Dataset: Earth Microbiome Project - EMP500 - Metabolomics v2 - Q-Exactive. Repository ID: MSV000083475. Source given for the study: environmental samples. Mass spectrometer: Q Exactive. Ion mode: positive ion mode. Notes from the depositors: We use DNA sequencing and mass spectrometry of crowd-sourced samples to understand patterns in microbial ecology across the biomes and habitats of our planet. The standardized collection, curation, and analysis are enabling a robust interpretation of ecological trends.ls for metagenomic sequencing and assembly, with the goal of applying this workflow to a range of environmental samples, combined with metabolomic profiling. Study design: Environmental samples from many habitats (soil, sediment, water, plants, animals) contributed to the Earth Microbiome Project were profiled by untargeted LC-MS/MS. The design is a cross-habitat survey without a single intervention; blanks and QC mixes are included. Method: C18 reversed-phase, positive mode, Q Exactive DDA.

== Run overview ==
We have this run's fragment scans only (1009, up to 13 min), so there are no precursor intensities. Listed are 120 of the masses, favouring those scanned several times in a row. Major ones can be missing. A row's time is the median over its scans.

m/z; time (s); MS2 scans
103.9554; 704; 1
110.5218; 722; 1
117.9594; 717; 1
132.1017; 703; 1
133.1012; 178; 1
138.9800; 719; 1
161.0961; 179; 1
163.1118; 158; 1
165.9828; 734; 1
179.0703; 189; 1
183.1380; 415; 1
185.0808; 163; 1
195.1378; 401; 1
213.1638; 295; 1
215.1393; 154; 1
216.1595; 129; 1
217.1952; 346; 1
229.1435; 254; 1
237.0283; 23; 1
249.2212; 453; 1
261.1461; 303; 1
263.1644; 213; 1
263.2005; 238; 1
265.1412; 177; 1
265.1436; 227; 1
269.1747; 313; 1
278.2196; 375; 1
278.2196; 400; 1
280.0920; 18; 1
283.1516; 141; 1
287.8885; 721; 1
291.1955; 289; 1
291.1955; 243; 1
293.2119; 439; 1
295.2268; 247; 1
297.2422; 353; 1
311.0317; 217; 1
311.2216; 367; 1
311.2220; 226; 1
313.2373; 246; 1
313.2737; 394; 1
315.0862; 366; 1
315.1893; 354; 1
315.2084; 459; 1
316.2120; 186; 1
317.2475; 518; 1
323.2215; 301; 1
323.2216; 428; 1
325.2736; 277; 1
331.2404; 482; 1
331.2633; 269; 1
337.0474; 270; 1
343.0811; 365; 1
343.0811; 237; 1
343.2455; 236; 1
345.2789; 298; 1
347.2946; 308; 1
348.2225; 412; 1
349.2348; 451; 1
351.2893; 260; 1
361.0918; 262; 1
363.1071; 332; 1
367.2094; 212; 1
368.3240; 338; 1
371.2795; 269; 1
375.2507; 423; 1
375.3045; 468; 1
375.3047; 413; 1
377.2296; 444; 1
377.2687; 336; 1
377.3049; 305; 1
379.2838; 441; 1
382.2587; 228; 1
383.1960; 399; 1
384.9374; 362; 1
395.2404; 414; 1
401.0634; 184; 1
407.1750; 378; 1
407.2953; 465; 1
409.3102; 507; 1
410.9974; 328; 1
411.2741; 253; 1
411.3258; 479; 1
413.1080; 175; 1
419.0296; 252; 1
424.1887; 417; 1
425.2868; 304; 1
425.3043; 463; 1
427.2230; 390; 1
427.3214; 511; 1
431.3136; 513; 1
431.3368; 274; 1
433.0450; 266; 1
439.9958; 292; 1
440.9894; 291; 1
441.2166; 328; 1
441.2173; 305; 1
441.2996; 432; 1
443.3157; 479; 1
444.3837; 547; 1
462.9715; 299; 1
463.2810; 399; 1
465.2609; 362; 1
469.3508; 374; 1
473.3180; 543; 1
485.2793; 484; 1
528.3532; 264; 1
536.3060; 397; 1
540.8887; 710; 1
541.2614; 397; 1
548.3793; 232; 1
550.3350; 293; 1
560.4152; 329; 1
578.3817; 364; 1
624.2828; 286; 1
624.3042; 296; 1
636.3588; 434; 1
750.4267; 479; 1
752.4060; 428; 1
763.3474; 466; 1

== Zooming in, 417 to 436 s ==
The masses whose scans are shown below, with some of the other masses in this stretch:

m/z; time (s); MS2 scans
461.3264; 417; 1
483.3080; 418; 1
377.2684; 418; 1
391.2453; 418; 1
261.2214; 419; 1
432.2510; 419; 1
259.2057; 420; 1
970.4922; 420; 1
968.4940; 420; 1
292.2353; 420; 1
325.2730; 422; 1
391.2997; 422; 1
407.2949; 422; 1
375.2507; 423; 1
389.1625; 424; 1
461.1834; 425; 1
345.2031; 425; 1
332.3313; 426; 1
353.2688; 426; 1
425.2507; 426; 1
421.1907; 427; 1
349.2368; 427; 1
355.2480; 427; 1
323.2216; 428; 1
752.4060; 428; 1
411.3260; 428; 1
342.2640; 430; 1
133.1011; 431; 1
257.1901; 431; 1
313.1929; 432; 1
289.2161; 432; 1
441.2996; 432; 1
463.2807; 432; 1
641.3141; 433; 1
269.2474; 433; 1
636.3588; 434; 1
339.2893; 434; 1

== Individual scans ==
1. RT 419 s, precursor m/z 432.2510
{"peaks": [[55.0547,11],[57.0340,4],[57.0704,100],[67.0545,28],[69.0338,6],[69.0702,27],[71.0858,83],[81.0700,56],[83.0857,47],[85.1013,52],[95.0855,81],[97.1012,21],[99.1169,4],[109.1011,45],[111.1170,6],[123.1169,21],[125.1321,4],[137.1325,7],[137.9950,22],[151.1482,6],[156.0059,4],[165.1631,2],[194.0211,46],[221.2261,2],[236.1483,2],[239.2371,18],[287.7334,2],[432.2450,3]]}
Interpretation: Small ions: 151.1482 C11H19+, 137.1325 C10H17+, 111.1170 C8H15+, 109.1011 C8H13+, 97.1012 C7H13+, 95.0855 C7H11+, 85.1013 C6H13+, 83.0857 C6H11+, 81.0700 C6H9+, 71.0858 C5H11+, 69.0702 C5H9+, 69.0338 C4H5O+, 67.0545 C5H7+. No formula scored well. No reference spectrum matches.

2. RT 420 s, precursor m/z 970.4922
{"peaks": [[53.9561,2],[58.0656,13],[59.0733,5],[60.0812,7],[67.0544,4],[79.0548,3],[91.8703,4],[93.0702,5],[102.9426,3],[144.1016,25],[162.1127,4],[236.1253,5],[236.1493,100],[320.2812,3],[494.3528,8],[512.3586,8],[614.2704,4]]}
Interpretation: Small ions: 144.1016 C7H14NO2+, 93.0702 C7H9+, 60.0812 C3H10N+. No formula scored well. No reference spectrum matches.

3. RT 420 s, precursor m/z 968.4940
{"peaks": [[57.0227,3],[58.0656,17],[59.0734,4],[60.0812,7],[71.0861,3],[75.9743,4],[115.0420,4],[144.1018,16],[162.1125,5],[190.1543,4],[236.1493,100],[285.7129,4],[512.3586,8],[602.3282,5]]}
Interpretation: Small ions: 162.1125 C7H16NO3+, 144.1018 C7H14NO2+, 60.0812 C3H10N+. No formula scored well. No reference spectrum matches.

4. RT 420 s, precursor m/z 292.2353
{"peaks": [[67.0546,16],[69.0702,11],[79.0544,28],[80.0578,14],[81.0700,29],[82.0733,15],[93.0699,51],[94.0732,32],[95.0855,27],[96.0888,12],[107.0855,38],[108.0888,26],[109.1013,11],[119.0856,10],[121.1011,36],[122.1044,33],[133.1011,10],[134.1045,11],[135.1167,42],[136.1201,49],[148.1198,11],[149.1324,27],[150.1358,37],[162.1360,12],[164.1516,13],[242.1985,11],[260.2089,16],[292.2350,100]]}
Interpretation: Ion formula C19H31O2+; adduct and structure open. (p = 0.98) Class: Fatty Acyls. The selected precursor is its M+1 isotope peak.

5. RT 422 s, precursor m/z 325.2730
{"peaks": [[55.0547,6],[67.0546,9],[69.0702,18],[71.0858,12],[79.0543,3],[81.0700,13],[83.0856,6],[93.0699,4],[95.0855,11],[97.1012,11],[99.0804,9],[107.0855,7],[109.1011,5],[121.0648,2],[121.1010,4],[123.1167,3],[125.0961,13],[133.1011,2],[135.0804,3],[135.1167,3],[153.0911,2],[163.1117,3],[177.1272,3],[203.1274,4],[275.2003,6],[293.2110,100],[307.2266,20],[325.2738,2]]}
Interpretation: Ion formula C20H37O3+; adduct and structure open. Some main peaks are unassigned, so the spectrum may be mixed.

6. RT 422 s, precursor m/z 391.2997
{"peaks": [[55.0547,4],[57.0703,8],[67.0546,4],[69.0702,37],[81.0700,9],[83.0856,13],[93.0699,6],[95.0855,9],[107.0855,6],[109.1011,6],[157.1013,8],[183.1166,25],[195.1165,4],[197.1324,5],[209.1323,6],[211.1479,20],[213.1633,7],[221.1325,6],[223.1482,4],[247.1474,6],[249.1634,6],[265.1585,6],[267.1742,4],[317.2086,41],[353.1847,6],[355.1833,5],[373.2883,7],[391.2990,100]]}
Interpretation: Ion formula C28H39O+; adduct and structure open. (p = 0.92).
Peaks:
391.2990 = C28H39O+ precursor
373.2883 = C28H37+ loss of H2O
267.1742 = C19H23O+
265.1585 = C19H21O+
249.1634 = C19H21+
247.1474 = C19H19+
223.1482 = C17H19+
221.1325 = C17H17+
213.1633 = C16H21+
211.1479 = C16H19+
209.1323 = C16H17+
197.1324 = C15H17+
195.1165 = C15H15+
183.1166 = C14H15+
157.1013 = C12H13+
109.1011 = C8H13+
107.0855 = C8H11+
95.0855 = C7H11+
93.0699 = C7H9+
83.0856 = C6H11+
81.0700 = C6H9+
69.0702 = C5H9+
67.0546 = C5H7+
57.0703 = C4H9+
55.0547 = C4H7+

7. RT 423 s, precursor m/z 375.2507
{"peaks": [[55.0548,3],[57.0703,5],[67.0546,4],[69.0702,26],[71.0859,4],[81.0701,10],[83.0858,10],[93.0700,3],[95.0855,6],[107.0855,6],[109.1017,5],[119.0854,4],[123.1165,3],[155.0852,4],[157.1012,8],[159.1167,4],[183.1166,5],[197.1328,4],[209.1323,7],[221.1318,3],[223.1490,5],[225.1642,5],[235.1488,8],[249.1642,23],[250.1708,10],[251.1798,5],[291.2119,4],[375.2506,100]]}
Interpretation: Likely formula C21H36O4 ([M+Na]+, ion C21H36NaO4+). Another ion of the same compound would help confirm this. (p = 0.71).
Peaks:
375.2506 = C21H36NaO4+ precursor
251.1798 = C19H23+
197.1328 = C15H17+
183.1166 = C14H15+
159.1167 = C12H15+
157.1012 = C12H13+
155.0852 = C12H11+
119.0854 = C9H11+
109.1017 = C8H13+
107.0855 = C8H11+
95.0855 = C7H11+
93.0700 = C7H9+
83.0858 = C6H11+
81.0701 = C6H9+
71.0859 = C5H11+
69.0702 = C5H9+
67.0546 = C5H7+
57.0703 = C4H9+
55.0548 = C4H7+

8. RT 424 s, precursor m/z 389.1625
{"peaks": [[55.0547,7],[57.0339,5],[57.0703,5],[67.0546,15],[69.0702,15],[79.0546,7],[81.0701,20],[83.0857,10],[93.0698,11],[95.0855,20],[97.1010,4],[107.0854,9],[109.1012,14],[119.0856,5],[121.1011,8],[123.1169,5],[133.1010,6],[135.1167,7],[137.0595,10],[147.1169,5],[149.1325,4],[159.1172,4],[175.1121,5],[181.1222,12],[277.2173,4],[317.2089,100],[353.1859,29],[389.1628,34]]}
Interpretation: Mass differences fit HCl to 353.1859. Small ions: 137.0595 C8H9O2+, 119.0856 C9H11+, 109.1012 C8H13+, 107.0854 C8H11+, 95.0855 C7H11+, 93.0698 C7H9+, 83.0857 C6H11+, 81.0701 C6H9+, 79.0546 C6H7+, 69.0702 C5H9+, 67.0546 C5H7+, 57.0703 C4H9+. No formula scored well. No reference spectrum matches.

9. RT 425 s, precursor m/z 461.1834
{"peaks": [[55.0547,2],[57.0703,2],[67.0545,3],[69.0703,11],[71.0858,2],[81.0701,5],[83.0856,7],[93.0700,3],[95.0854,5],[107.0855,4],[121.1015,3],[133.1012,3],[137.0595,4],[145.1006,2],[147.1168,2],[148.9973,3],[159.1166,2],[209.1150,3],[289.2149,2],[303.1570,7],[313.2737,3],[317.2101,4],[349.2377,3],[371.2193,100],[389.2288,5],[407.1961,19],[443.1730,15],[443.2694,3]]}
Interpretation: Mass differences fit H2O to 443.1730. Small ions: 95.0854 C7H11+, 83.0856 C6H11+, 69.0703 C5H9+. No formula scored well. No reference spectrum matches.

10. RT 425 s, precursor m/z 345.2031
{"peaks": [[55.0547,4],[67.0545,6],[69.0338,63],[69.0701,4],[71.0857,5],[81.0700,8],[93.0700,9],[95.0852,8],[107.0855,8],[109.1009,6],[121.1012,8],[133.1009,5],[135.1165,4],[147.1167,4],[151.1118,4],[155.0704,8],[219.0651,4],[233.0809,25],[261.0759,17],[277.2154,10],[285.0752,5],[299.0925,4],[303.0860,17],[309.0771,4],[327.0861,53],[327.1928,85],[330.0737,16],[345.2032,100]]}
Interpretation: Likely formula C19H30O4 ([M+Na]+, ion C19H30NaO4+). A better scan would help confirm this. (p = 0.81).
Peaks:
345.2032 = C19H30NaO4+ precursor
327.1928 = C19H28NaO3+ loss of H2O
277.2154 = C18H29O2+ loss of CHNaO2
155.0704 = C8H11O3+
151.1118 = C10H15O+
109.1009 = C8H13+
107.0855 = C8H11+
95.0852 = C7H11+
93.0700 = C7H9+
81.0700 = C6H9+
71.0857 = C5H11+
69.0701 = C5H9+
69.0338 = C4H5O+
67.0545 = C5H7+
55.0547 = C4H7+

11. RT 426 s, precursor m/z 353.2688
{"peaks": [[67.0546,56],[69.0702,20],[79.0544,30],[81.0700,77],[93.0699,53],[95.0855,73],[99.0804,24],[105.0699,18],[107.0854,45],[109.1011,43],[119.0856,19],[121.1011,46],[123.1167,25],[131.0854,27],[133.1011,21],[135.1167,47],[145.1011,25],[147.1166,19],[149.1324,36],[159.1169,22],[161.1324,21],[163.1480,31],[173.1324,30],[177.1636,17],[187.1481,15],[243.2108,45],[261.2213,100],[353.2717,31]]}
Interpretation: A weak lead: MG 18:3, C21H36O4, [M+H]+. (p = 0.57).
Peaks:
353.2717 = C21H37O4+ precursor
261.2213 = C18H29O+ loss of C3H8O3
243.2108 = C18H27+
187.1481 = C14H19+
177.1636 = C13H21+
173.1324 = C13H17+
163.1480 = C12H19+
161.1324 = C12H17+
159.1169 = C12H15+
149.1324 = C11H17+
119.0856 = C9H11+
109.1011 = C8H13+
107.0854 = C8H11+
105.0699 = C8H9+
99.0804 = C6H11O+
95.0855 = C7H11+
93.0699 = C7H9+
81.0700 = C6H9+
79.0544 = C6H7+
69.0702 = C5H9+
67.0546 = C5H7+

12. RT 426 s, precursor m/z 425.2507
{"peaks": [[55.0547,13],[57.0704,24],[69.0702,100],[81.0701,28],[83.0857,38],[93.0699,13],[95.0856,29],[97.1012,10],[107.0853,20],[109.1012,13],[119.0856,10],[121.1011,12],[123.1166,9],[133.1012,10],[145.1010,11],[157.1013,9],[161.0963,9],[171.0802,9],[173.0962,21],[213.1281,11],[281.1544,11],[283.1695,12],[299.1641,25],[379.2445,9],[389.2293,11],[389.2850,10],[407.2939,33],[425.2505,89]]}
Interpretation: Ion formula probably C21H38NaO7+. Another ion of the same compound would help confirm this. (p = 0.53).
Peaks:
425.2505 = C21H38NaO7+ precursor
379.2445 = C20H36NaO5+ loss of CH2O2
283.1695 = C19H23O2+
213.1281 = C15H17O+
173.0962 = C12H13O+
171.0802 = C12H11O+
161.0963 = C11H13O+
157.1013 = C12H13+
119.0856 = C9H11+
109.1012 = C8H13+
107.0853 = C8H11+
97.1012 = C7H13+
95.0856 = C7H11+
93.0699 = C7H9+
83.0857 = C6H11+
81.0701 = C6H9+
69.0702 = C5H9+
57.0704 = C4H9+
55.0547 = C4H7+

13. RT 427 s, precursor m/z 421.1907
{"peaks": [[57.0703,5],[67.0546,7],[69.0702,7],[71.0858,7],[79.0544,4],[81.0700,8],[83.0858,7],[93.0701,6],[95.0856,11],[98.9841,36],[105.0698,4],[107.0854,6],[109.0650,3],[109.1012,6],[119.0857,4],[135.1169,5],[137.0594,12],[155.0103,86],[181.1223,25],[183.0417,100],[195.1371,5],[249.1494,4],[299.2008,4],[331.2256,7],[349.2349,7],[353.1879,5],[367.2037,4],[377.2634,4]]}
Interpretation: Small ions: 109.1012 C8H13+, 107.0854 C8H11+, 95.0856 C7H11+, 93.0701 C7H9+, 83.0858 C6H11+, 81.0700 C6H9+, 71.0858 C5H11+, 69.0702 C5H9+, 67.0546 C5H7+, 57.0703 C4H9+. Formula candidates: C19H35O6P2+, score 0.17. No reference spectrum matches.

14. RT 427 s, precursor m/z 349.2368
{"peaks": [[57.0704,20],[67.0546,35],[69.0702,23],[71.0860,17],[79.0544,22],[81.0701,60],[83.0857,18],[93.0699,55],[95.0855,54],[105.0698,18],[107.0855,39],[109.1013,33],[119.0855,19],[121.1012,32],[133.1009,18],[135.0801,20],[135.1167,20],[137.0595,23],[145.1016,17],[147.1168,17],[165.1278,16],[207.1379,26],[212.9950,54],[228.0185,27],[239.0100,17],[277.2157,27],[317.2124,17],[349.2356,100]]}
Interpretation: Ion formula probably C21H33O4+. (p = 0.86).
Peaks:
349.2356 = C21H33O4+ precursor
277.2157 = C18H29O2+ loss of C3H4O2
207.1379 = C13H19O2+
165.1278 = C11H17O+
137.0595 = C8H9O2+
135.0801 = C9H11O+
119.0855 = C9H11+
109.1013 = C8H13+
107.0855 = C8H11+
105.0698 = C8H9+
95.0855 = C7H11+
93.0699 = C7H9+
83.0857 = C6H11+
81.0701 = C6H9+
79.0544 = C6H7+
71.0860 = C5H11+
69.0702 = C5H9+
67.0546 = C5H7+
57.0704 = C4H9+

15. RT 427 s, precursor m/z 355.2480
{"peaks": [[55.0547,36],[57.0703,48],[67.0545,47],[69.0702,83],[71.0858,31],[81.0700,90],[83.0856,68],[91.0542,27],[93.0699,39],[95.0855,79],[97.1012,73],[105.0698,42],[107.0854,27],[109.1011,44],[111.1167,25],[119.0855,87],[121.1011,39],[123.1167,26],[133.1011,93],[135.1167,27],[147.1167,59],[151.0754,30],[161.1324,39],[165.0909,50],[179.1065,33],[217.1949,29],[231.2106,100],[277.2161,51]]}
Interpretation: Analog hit: Nephromopsic acid | CCCCCCCCCCCCCC1OC(=O)C(C)C1C(=O)O | [M+CH3OH+H]+ | delta -4.0313 | -H4. Likely C19H30O4, observed as [M+CH3OH+H]+. The link is tentative.
Peaks:
277.2161 = C18H29O2+ loss of C2H6O3
217.1949 = C16H25+
165.0909 = C10H13O2+
161.1324 = C12H17+
119.0855 = C9H11+
111.1167 = C8H15+
109.1011 = C8H13+
107.0854 = C8H11+
105.0698 = C8H9+
97.1012 = C7H13+
95.0855 = C7H11+
93.0699 = C7H9+
91.0542 = C7H7+
83.0856 = C6H11+
81.0700 = C6H9+
71.0858 = C5H11+
69.0702 = C5H9+
67.0545 = C5H7+
57.0703 = C4H9+
55.0547 = C4H7+

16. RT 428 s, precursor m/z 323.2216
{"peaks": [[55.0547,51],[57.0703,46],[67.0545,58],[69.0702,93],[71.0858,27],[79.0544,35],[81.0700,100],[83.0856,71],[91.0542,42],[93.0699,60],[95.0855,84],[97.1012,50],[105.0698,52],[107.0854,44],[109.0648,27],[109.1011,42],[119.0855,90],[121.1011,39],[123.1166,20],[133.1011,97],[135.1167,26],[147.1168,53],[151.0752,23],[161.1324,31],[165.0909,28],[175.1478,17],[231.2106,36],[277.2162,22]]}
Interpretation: Appears at about the same time as scan 10, and together they fit one molecule, C19H30O4, as [M+Na]+ there and [M+H]+ here. So this ion is probably C19H31O4+.
Peaks:
175.1478 = C13H19+
161.1324 = C12H17+
151.0752 = C9H11O2+
119.0855 = C9H11+
109.1011 = C8H13+
109.0648 = C7H9O+
107.0854 = C8H11+
105.0698 = C8H9+
97.1012 = C7H13+
95.0855 = C7H11+
93.0699 = C7H9+
91.0542 = C7H7+
83.0856 = C6H11+
81.0700 = C6H9+
79.0544 = C6H7+
71.0858 = C5H11+
69.0702 = C5H9+
67.0545 = C5H7+
57.0703 = C4H9+
55.0547 = C4H7+

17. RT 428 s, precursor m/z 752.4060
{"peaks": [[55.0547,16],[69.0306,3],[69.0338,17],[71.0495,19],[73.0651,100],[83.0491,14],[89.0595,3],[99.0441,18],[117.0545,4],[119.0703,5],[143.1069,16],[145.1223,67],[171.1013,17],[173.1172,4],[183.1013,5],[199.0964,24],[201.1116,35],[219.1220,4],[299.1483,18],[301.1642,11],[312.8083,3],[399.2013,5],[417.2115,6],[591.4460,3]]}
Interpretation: Formula candidates: C35H62NO16+, score 0.68. The first would be C35H58O16 as [M+NH4]+. If C35H62NO16+: peaks explained: 417.2115 C20H33O9+, 399.2013 C20H31O8+, 301.1642 C15H25O6+, 299.1483 C15H23O6+, 219.1220 C10H19O5+, 201.1116 C10H17O4+, 199.0964 C10H15O4+, 183.1013 C10H15O3+, 171.1013 C9H15O3+, 145.1223 C8H17O2+, 143.1069 C8H15O2+, 119.0703 C5H11O3+, 99.0441 C5H7O2+, 83.0491 C5H7O+, 73.0651 C4H9O+, 71.0495 C4H7O+, 69.0338 C4H5O+, 55.0547 C4H7+. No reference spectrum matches.

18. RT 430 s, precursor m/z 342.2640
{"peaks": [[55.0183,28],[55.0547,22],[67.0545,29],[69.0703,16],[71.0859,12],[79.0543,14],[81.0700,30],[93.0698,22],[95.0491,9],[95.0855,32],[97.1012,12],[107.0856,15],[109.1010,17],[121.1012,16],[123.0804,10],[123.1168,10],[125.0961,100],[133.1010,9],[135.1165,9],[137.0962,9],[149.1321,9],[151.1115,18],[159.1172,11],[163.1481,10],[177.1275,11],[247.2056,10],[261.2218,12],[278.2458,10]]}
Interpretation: Formula candidates: C19H36NO4+, score 0.82. If C19H36NO4+: assigned ions: 261.2218 C18H29O+, 247.2056 C17H27O+, 177.1275 C12H17O+, 163.1481 C12H19+, 159.1172 C12H15+, 151.1115 C10H15O+, 149.1321 C11H17+, 137.0962 C9H13O+, 125.0961 C8H13O+, 123.0804 C8H11O+, 109.1010 C8H13+, 107.0856 C8H11+, 97.1012 C7H13+, 95.0855 C7H11+, 95.0491 C6H7O+, 93.0698 C7H9+, 81.0700 C6H9+, 79.0543 C6H7+, 71.0859 C5H11+, 69.0703 C5H9+, 67.0545 C5H7+, 55.0547 C4H7+, 55.0183 C3H3O+. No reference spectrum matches.

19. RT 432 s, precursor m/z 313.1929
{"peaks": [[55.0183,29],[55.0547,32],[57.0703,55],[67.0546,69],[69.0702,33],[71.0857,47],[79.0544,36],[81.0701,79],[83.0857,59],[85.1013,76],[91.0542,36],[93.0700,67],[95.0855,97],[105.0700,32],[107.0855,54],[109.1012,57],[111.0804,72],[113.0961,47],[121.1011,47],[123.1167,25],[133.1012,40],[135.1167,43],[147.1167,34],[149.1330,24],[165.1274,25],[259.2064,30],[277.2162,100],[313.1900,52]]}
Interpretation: Mass differences fit HCl to 277.2162. Small ions: 165.1274 C11H17O+, 113.0961 C7H13O+, 111.0804 C7H11O+, 109.1012 C8H13+, 107.0855 C8H11+, 105.0700 C8H9+, 95.0855 C7H11+, 93.0700 C7H9+, 91.0542 C7H7+, 85.1013 C6H13+, 83.0857 C6H11+, 81.0701 C6H9+, 79.0544 C6H7+, 71.0857 C5H11+, 69.0702 C5H9+, 67.0546 C5H7+, 57.0703 C4H9+. Commonly read as 91.0542 (benzyl or tropylium), though other structures fit. Formula candidates: C18H30ClO2+, score 0.15. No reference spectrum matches.

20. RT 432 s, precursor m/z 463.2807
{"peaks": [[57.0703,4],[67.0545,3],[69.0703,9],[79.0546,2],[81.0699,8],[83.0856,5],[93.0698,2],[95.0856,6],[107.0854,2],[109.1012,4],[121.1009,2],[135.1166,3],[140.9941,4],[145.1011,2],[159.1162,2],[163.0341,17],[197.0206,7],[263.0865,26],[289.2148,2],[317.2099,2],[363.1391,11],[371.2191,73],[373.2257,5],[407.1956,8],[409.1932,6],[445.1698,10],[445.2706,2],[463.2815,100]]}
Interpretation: Ion formula probably C28H40NaO4+. Another ion of the same compound would help confirm this. (p = 0.89).
Peaks:
463.2815 = C28H40NaO4+ precursor
371.2191 = C21H32NaO4+ loss of C7H8
197.0206 = C10H6NaO3+
109.1012 = C8H13+
95.0856 = C7H11+
83.0856 = C6H11+
81.0699 = C6H9+
69.0703 = C5H9+
67.0545 = C5H7+
57.0703 = C4H9+

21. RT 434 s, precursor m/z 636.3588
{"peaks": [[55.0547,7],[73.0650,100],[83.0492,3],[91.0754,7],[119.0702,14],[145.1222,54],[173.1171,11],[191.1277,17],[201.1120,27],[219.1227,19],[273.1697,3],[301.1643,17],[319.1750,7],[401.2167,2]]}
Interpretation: Likely formula C30H50O13 ([M+NH4]+, ion C30H54NO13+). (p = 0.94).
Peaks:
319.1750 = C15H27O7+
301.1643 = C15H25O6+
219.1227 = C10H19O5+
201.1120 = C10H17O4+
191.1277 = C9H19O4+
173.1171 = C9H17O3+
145.1222 = C8H17O2+
119.0702 = C5H11O3+
91.0754 = C4H11O2+
73.0650 = C4H9O+
55.0547 = C4H7+

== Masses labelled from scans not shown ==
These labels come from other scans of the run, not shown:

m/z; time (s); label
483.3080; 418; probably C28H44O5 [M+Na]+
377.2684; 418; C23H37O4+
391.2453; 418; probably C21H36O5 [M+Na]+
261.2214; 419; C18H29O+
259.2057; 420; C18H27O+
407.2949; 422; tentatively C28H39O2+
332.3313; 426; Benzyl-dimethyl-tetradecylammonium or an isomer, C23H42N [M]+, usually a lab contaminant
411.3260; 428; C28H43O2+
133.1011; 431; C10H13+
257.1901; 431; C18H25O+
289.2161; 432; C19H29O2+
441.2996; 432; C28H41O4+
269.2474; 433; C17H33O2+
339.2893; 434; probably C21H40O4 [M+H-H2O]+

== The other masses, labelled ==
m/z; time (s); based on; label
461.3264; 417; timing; probably [M+H]+ of the molecule that gives 483.3080 (C28H44O5)
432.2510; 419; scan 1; unassigned
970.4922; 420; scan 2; unassigned
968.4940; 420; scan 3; unassigned
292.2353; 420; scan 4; perhaps an isotope peak of C19H31O2+
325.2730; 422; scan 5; probably C20H37O3+ (the spectrum may be mixed)
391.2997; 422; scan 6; C28H39O+
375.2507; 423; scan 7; probably C21H36O4 [M+Na]+
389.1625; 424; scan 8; unassigned
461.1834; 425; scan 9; unassigned
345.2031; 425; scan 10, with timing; probably [M+Na]+ of the molecule that gives 323.2216 (C19H30O4)
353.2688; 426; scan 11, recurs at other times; tentatively MG 18:3, C21H36O4 [M+H]+ (perhaps background, or a peak's tail)
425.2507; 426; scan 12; tentatively C21H38NaO7+
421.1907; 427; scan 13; unassigned
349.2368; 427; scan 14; tentatively C21H33O4+
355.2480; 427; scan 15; probably C19H30O4 [M+CH3OH+H]+
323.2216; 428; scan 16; probably C19H30O4 [M+H]+
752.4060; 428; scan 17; unassigned
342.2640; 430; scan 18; unassigned
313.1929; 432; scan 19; unassigned
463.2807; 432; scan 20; tentatively C28H40NaO4+
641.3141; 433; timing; probably [M+Na]+ of the molecule that gives 636.3588 (C30H50O13)
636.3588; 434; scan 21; probably C30H50O13 [M+NH4]+

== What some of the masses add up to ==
- At 418 s, 2 masses probably come from one molecule, C28H44O5: 483.3080 [M+Na]+ and 461.3264 [M+H]+.
- At 428 s, 2 masses probably come from one molecule, C19H30O4: 323.2216 [M+H]+ and 345.2031 [M+Na]+.
- At 434 s, 2 masses probably come from one molecule, C30H50O13: 636.3588 [M+NH4]+ and 641.3141 [M+Na]+.